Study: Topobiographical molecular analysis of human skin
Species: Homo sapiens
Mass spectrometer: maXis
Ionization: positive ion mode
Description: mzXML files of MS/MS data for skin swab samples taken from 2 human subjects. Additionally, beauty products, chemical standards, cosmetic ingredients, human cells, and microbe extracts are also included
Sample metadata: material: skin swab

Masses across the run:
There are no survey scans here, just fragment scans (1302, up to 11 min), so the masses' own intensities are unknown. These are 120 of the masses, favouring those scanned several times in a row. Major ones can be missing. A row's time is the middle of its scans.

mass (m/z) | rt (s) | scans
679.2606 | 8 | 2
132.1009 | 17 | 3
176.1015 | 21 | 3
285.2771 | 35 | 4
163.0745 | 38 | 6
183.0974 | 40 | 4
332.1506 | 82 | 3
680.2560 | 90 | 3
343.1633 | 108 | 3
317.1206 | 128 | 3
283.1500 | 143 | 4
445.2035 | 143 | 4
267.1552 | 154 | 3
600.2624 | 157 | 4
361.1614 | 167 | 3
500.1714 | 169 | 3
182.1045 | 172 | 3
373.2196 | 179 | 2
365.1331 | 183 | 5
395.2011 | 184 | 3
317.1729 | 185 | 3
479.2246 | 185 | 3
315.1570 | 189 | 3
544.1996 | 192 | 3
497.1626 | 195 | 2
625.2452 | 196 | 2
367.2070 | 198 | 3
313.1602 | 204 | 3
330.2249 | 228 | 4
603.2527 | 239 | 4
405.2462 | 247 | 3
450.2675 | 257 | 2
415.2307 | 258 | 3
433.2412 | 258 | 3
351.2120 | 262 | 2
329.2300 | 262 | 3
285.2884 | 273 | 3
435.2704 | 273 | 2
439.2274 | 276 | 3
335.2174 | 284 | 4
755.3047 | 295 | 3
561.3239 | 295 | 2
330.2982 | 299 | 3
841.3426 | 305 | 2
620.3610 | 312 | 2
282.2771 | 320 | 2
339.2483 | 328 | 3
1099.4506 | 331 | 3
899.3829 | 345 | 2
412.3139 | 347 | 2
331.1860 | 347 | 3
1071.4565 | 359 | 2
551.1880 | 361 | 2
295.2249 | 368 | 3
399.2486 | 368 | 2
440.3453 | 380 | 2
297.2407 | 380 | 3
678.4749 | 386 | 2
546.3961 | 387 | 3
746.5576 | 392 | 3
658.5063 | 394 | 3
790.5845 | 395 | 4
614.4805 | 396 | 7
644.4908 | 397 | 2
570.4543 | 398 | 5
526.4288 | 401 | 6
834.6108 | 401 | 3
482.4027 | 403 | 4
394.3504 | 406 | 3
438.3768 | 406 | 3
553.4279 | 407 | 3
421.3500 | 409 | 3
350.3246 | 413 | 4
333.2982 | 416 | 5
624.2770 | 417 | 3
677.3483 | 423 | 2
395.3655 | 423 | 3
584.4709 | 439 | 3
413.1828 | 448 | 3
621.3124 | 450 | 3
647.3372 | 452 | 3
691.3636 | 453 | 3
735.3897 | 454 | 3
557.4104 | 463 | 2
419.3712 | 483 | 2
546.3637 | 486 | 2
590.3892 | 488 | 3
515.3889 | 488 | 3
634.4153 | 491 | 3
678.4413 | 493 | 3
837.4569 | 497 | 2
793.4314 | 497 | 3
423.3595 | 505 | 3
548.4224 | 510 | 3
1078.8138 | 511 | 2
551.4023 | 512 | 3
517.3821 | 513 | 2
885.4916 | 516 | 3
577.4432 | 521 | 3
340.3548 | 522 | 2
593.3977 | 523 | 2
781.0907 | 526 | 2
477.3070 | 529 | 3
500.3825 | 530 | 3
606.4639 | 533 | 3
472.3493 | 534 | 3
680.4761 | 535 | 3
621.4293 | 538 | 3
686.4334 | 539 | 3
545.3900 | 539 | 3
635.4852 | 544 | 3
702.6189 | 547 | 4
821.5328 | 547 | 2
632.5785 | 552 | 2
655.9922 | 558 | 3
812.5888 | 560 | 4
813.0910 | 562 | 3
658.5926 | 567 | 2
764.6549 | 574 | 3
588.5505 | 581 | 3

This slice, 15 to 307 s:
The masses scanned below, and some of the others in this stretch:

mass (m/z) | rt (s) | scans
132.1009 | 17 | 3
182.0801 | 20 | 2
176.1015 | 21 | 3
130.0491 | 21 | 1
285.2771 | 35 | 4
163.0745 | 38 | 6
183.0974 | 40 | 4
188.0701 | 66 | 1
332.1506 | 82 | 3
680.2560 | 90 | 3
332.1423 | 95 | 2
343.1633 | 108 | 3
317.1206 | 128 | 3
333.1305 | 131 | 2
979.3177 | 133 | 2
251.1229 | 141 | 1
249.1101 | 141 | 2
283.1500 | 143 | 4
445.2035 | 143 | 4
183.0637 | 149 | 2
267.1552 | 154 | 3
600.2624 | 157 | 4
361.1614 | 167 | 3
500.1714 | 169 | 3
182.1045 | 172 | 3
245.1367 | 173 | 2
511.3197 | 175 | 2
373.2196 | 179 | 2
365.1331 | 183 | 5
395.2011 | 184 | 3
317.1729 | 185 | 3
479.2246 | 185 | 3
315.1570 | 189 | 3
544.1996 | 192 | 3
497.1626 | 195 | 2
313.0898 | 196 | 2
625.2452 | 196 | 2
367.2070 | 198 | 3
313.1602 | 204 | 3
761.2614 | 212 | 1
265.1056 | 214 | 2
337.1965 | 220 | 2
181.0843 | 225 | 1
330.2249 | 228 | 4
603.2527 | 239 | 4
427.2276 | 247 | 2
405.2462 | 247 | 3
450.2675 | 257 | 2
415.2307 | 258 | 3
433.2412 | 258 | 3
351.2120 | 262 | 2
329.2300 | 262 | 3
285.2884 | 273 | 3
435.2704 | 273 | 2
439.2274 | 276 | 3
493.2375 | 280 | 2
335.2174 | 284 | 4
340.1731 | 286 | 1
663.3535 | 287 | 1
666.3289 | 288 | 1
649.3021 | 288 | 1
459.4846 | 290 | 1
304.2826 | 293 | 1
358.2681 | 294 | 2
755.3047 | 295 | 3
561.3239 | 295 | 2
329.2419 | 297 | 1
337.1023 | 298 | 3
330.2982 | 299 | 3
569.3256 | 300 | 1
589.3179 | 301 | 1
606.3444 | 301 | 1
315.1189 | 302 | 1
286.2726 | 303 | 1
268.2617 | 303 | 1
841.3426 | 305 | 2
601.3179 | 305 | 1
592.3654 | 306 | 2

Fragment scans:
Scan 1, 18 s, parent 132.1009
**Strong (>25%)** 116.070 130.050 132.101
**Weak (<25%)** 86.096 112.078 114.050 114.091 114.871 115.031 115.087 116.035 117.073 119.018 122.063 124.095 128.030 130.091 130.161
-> The ion is C6H14NO2+. Confidence 0.96.
Candidates for C6H13NO2 [M+H]+, with the chance of each: 0.19 Leucine, CC(C)CC(N)C(=O)O; 0.10 Isoleucine, CCC(C)C(N)C(=O)O; 0.71 something else
Peak formulas, by exact mass: 114.091 = C6H12NO+; 116.070 = C5H10NO2+; 132.101 = C6H14NO2+ (precursor)

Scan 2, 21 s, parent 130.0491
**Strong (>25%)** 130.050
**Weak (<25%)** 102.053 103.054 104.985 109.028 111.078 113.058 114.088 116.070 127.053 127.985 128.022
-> Tentative composition C5H8NO3+. May be an in-source fragment.

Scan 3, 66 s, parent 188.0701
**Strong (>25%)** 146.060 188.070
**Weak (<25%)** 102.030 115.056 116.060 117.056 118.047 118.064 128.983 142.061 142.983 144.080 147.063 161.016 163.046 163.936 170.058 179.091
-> The ion is C11H10NO2+. Confidence 0.99.
Peak formulas, by exact mass: 118.064 = C8H8N+; 144.080 = C10H10N+; 146.060 = C9H8NO+; 170.058 = C11H8NO+; 188.070 = C11H10NO2+ (precursor)

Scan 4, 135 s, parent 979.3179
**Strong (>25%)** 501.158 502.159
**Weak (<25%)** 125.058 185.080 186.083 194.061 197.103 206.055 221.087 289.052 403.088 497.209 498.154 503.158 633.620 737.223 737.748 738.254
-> The ion is C40H60NaO26+. Confidence 0.97.
Candidates for C20H30O13 [2M+Na]+, with the chance of each: 0.19 Kelampayoside A, COc1cc(OC2OC(COC3OCC(O)(CO)C3O)C(O)C(O)C2O)cc(OC)c1OC; 0.81 something else
Peak formulas, by exact mass: 185.080 = C9H13O4+

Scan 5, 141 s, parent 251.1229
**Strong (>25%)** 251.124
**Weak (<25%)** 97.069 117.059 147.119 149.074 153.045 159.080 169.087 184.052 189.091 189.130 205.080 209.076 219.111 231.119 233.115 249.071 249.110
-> Tentative composition C12H20NaO4+. This scan alone may not settle the call.

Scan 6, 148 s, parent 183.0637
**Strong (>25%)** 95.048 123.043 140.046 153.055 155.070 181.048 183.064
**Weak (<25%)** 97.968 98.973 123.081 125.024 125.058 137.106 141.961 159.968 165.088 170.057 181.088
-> The ion is C9H11O4+. Confidence 0.99.
Candidates for C9H10O4 [M+H]+, with the chance of each: 0.25 Syringaldehyde, COc1cc(C=O)cc(OC)c1O; 0.06 methyl 5-formyl-4,5-dihydrooxepine-2-carboxylate, COC(=O)C1=CCC(C=O)C=CO1; 0.06 2-hydroxy-4,6-dimethoxybenzaldehyde, COc1cc(O)c(C=O)c(OC)c1; 0.63 something else
Peak formulas, by exact mass: 95.048 = C6H7O+; 123.043 = C7H7O2+; 125.024 = C6H5O3+; 125.058 = C7H9O2+; 153.055 = C8H9O3+; 155.070 = C8H11O3+; 183.064 = C9H11O4+ (precursor)

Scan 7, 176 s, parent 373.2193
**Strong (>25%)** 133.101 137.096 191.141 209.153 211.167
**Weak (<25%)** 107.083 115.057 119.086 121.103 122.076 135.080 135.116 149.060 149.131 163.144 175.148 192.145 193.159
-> Ion C19H33O7+, likely [M+H]+ of C19H32O7; structure open. Confidence 0.95.
Peak formulas, by exact mass: 107.083 = C8H11+; 119.086 = C9H11+; 133.101 = C10H13+; 135.080 = C9H11O+; 135.116 = C10H15+; 137.096 = C9H13O+; 149.060 = C9H9O2+; 149.131 = C11H17+; 175.148 = C13H19+; 191.141 = C13H19O+; 193.159 = C13H21O+; 209.153 = C13H21O2+; 211.167 = C13H23O2+

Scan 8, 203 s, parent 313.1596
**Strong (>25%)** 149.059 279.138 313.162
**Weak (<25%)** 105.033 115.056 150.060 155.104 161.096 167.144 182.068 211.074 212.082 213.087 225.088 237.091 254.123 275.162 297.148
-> Ion C14H26NaO6+, likely [M+Na]+ of C14H26O6; structure open. Another ion of the same compound would help confirm this. Confidence 0.90.
Peak formulas, by exact mass: 105.033 = C7H5O+; 149.059 = C9H9O2+; 161.096 = C11H13O+; 167.144 = C11H19O+; 313.162 = C14H26NaO6+ (precursor)

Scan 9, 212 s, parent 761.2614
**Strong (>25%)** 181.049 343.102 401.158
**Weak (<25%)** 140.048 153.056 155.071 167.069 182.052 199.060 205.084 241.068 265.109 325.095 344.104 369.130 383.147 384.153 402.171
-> Ion C37H45O17+, likely [M+H]+ of C37H44O17; structure open. Confidence 0.91.
Candidates for C37H44O17 [M+H]+, with the chance of each: 0.21 COc1cc(C(=O)OCC2OC(Oc3c(OC)cc(C4OCC5C(c6cc(OC)c(O)c(OC)c6)OCC45)cc3OC)C(O)C(O)C2O)cc(OC)c1O (in silico); 0.79 something else
Peak formulas, by exact mass: 153.056 = C8H9O3+; 155.071 = C8H11O3+; 167.069 = C9H11O3+; 181.049 = C9H9O4+; 199.060 = C9H11O5+; 205.084 = C12H13O3+; 241.068 = C11H13O6+; 343.102 = C15H19O9+; 369.130 = C21H21O6+; 383.147 = C22H23O6+; 401.158 = C22H25O7+

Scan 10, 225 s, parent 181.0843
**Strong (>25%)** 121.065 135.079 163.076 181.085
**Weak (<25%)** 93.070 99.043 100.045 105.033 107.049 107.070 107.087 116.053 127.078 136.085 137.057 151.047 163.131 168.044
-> The ion is C10H13O3+. Confidence 0.98.
Candidates for C10H12O3 [M+H]+, with the chance of each: 0.10 Ethyl (R)-(-)-mandelate, CCOC(=O)C(O)c1ccccc1; 0.08 6-methyl-2-oxaspiro[4.5]dec-6-ene-1,8-dione, CC1=CC(=O)CCC12CCOC2=O; 0.82 something else
Peak formulas, by exact mass: 93.070 = C7H9+; 99.043 = C5H7O2+; 105.033 = C7H5O+; 107.049 = C7H7O+; 107.087 = C8H11+; 121.065 = C8H9O+; 135.079 = C9H11O+; 137.057 = C8H9O2+; 163.076 = C10H11O2+; 181.085 = C10H13O3+ (precursor)

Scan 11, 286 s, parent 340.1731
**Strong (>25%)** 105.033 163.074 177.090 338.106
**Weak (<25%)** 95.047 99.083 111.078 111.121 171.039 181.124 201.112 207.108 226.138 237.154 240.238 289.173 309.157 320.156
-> Ion C17H26NO6+, likely [M+NH4]+ of C17H22O6; structure open. This scan alone may not settle the call. Confidence 0.79.
Peak formulas, by exact mass: 95.047 = C6H7O+; 105.033 = C7H5O+; 111.078 = C7H11O+; 163.074 = C10H11O2+; 177.090 = C11H13O2+; 201.112 = C10H17O4+

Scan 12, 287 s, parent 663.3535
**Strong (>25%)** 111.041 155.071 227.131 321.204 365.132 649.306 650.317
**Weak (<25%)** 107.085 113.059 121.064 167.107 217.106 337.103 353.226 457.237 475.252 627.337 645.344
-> Tentative composition C32H55O14+. This scan alone may not settle the call.

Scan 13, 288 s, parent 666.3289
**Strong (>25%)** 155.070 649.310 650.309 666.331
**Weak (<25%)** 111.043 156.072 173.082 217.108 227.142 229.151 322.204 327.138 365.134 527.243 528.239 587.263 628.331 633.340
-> Tentative composition C30H52NO15+. Confidence 0.90. Class: Carboxylic acids and derivatives. This scan alone may not settle the call.
Peak formulas, by exact mass: 111.043 = C6H7O2+; 155.070 = C8H11O3+; 227.142 = C16H19O+; 327.138 = C23H19O2+; 587.263 = C28H43O13+; 649.310 = C30H49O15+; 666.331 = C30H52NO15+ (precursor)

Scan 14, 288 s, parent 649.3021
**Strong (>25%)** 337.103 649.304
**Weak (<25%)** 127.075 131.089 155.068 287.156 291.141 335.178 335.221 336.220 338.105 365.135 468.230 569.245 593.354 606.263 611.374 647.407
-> Tentative composition C30H49O15+. Another ion of the same compound would help confirm this. Confidence 0.62.
Peak formulas, by exact mass: 127.075 = C7H11O2+; 155.068 = C8H11O3+; 291.141 = C13H23O7+; 335.178 = C26H23+; 335.221 = C20H31O4+; 569.245 = C24H41O15+; 649.304 = C30H49O15+ (precursor)

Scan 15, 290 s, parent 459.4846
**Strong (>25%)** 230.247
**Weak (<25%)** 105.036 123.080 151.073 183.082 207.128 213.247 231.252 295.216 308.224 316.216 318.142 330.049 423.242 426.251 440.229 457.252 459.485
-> Tentative composition C28H63N2O2+. This scan alone may not settle the call.

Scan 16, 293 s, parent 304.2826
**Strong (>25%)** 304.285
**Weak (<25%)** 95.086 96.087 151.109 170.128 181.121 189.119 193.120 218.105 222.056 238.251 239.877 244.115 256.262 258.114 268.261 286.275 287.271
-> Tentative composition C17H38NO3+. This scan alone may not settle the call.

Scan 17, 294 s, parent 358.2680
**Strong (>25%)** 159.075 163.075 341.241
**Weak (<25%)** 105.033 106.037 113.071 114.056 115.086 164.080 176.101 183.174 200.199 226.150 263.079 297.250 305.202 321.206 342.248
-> Ion C18H36N3O4+, likely [M+H]+ of C18H35N3O4; structure open. Confidence 0.79.
Candidates for C18H35N3O4 [M+H]+, with the chance of each: 0.14 Citrulline-C12:0, CCCCCCCCCCCC(=O)NC(CCCNC(N)=O)C(=O)O (in silico); 0.86 something else
Peak formulas, by exact mass: 105.033 = C7H5O+; 113.071 = C5H9N2O+; 159.075 = C6H11N2O3+; 163.075 = C10H11O2+; 176.101 = C6H14N3O3+; 183.174 = C12H23O+; 200.199 = C12H26NO+; 297.250 = C17H33N2O2+; 341.241 = C18H33N2O4+

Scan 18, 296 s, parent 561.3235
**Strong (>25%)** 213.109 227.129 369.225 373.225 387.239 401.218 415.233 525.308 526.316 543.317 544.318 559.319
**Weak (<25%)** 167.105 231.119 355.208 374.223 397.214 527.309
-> Tentative composition C28H49O11+.
Peak formulas, by exact mass: 167.105 = C10H15O2+; 213.109 = C11H17O4+; 227.129 = C12H19O4+; 231.119 = C11H19O5+; 355.208 = C19H31O6+; 369.225 = C20H33O6+; 387.239 = C20H35O7+; 401.218 = C20H33O8+; 415.233 = C21H35O8+; 525.308 = C28H45O9+; 543.317 = C28H47O10+

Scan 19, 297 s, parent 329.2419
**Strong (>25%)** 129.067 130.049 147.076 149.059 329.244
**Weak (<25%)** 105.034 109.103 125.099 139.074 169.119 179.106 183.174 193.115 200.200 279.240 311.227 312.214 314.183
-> [M+H]+ of C17H32N2O4; a weak lead is 5-amino-2-(dodecanoylamino)-5-oxopentanoic acid, CCCCCCCCCCCC(=O)NC(CCC(N)=O)C(=O)O or something close to it. Confidence 0.58. Class: Carboxylic acids and derivatives.
Peak formulas, by exact mass: 105.034 = C7H5O+; 129.067 = C5H9N2O2+; 130.049 = C5H8NO3+; 139.074 = C8H11O2+; 147.076 = C5H11N2O3+; 149.059 = C9H9O2+; 179.106 = C11H15O2+; 183.174 = C12H23O+; 193.115 = C7H17N2O4+; 200.200 = C12H26NO+; 312.214 = C17H30NO4+; 329.244 = C17H33N2O4+ (precursor)

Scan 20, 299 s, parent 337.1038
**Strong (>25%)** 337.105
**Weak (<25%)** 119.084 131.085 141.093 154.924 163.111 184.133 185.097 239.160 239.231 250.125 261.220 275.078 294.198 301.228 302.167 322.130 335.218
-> Tentative composition C18H18NaO5+. Another ion of the same compound would help confirm this.

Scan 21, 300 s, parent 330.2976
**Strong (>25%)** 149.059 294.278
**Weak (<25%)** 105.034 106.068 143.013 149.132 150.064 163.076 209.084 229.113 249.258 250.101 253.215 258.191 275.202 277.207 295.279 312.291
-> Tentative composition C19H40NO3+. This scan alone may not settle the call.

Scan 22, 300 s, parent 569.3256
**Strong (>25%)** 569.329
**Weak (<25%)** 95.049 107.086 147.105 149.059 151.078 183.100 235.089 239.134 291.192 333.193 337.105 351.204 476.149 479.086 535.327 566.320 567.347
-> Tentative composition C28H50NaO10+. Another ion of the same compound would help confirm this.

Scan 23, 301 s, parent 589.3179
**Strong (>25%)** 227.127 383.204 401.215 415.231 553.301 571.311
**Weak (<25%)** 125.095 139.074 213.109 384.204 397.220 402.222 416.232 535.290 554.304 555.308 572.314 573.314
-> Tentative composition C29H49O12+.
Peak formulas, by exact mass: 125.095 = C8H13O+; 139.074 = C8H11O2+; 213.109 = C11H17O4+; 227.127 = C12H19O4+; 383.204 = C20H31O7+; 397.220 = C21H33O7+; 401.215 = C20H33O8+; 415.231 = C21H35O8+; 535.290 = C29H43O9+; 553.301 = C29H45O10+; 571.311 = C29H47O11+

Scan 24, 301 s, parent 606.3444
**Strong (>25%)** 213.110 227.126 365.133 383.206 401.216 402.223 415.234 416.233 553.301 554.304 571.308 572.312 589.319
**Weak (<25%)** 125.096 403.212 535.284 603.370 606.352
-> Tentative composition C29H52NO12+. Confidence 0.82.
Peak formulas, by exact mass: 125.096 = C8H13O+; 213.110 = C11H17O4+; 227.126 = C12H19O4+; 383.206 = C20H31O7+; 401.216 = C20H33O8+; 403.212 = C16H35O11+; 415.234 = C21H35O8+; 535.284 = C29H43O9+; 553.301 = C29H45O10+; 571.308 = C29H47O11+; 589.319 = C29H49O12+

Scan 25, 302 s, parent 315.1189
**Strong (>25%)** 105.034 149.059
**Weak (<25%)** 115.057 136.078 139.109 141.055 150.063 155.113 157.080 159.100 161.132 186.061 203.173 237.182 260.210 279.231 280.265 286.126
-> [M+H]+ of C18H18O5; a weak lead is Diethylene glycol dibenzoate, O=C(OCCOCCOC(=O)c1ccccc1)c1ccccc1 or something close to it. This scan alone may not settle the call. Confidence 0.54.
Candidates for C18H18O5 [M+H]+, with the chance of each: 0.23 Diethylene glycol dibenzoate, O=C(OCCOCCOC(=O)c1ccccc1)c1ccccc1; 0.77 something else
Peak formulas, by exact mass: 105.034 = C7H5O+; 141.055 = C7H9O3+; 149.059 = C9H9O2+

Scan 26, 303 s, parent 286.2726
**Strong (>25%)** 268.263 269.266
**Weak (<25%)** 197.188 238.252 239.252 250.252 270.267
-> [M+H]+ of C17H35NO2; a weak lead is 1-aminoheptadec-3-ene-1,2-diol, CCCCCCCCCCCCCC=CC(O)C(N)O or something close to it. Confidence 0.52.
Peak formulas, by exact mass: 238.252 = C16H32N+; 250.252 = C17H32N+; 268.263 = C17H34NO+

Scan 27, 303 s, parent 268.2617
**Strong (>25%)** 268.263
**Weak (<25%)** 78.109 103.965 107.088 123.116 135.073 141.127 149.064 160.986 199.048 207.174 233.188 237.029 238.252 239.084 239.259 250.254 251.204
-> Tentative composition C17H34NO+. This scan alone may not settle the call.

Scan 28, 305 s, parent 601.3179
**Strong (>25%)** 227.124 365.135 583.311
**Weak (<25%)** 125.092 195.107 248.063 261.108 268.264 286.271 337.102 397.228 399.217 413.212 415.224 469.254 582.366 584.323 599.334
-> Tentative composition C30H49O12+. This scan alone may not settle the call. Much of the strong signal is not assigned to this ion.

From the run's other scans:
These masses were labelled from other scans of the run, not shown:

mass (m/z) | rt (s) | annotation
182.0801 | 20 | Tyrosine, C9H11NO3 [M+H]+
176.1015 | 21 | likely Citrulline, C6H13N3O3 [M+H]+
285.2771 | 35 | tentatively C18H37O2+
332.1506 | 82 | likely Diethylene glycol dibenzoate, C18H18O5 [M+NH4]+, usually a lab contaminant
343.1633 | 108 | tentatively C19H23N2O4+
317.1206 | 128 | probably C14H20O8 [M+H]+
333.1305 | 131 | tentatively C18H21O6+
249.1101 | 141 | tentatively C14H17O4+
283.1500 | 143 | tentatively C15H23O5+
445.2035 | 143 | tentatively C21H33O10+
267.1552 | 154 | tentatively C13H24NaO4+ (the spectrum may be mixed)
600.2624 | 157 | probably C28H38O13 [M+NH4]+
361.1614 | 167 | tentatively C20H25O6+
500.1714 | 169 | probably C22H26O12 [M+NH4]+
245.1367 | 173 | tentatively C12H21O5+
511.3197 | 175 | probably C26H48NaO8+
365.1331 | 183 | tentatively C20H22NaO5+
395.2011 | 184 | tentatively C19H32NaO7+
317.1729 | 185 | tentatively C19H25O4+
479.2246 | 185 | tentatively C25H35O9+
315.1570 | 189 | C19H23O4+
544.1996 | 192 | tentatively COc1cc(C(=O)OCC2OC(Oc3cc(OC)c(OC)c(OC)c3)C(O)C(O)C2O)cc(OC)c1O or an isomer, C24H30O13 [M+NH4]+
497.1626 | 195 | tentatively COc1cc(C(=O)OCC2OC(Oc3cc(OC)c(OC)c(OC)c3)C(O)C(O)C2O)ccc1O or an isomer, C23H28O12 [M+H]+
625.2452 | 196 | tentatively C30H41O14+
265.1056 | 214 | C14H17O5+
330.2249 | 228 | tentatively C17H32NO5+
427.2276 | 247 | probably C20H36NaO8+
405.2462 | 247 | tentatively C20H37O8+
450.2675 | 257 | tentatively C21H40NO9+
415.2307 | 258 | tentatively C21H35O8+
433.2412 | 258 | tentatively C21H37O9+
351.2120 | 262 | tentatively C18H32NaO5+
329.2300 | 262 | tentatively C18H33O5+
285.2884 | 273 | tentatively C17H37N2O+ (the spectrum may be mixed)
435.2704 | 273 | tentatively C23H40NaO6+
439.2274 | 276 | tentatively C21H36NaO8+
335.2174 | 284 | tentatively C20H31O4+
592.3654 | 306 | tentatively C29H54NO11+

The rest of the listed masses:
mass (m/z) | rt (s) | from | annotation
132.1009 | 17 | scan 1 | C6H14NO2+
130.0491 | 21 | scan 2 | tentatively C5H8NO3+
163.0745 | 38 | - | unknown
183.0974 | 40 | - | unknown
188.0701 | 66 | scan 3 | C11H10NO2+
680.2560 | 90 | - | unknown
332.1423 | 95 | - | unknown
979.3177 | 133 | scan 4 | C40H60NaO26+
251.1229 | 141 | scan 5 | tentatively C12H20NaO4+
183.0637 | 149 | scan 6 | C9H11O4+
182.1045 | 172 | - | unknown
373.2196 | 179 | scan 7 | probably C19H32O7 [M+H]+
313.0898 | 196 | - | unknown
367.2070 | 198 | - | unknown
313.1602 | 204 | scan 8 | probably C14H26O6 [M+Na]+
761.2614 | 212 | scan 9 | probably C37H44O17 [M+H]+
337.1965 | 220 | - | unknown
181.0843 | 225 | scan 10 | C10H13O3+
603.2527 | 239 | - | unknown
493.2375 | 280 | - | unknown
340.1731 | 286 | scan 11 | probably C17H22O6 [M+NH4]+
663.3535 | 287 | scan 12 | tentatively C32H55O14+
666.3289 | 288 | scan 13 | tentatively C30H52NO15+
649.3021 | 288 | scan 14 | tentatively C30H49O15+
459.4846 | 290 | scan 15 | tentatively C28H63N2O2+
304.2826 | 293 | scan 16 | tentatively C17H38NO3+
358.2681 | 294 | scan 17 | probably C18H35N3O4 [M+H]+
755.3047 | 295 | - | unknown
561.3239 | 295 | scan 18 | tentatively C28H49O11+
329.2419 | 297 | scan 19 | tentatively 5-amino-2-(dodecanoylamino)-5-oxopentanoic acid or an isomer, C17H32N2O4 [M+H]+
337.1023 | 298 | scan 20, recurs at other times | tentatively C18H18NaO5+ (perhaps background, or a peak's tail)
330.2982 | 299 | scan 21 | tentatively C19H40NO3+
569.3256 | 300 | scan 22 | tentatively C28H50NaO10+
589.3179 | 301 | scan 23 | tentatively C29H49O12+
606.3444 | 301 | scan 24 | tentatively C29H52NO12+
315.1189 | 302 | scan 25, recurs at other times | tentatively Diethylene glycol dibenzoate or an isomer, C18H18O5 [M+H]+, usually a lab contaminant (perhaps background, or a peak's tail)
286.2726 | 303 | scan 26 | tentatively 1-aminoheptadec-3-ene-1,2-diol or an isomer, C17H35NO2 [M+H]+
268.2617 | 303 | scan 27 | tentatively C17H34NO+
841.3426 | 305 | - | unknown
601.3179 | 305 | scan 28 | tentatively C30H49O12+ (the spectrum may be mixed)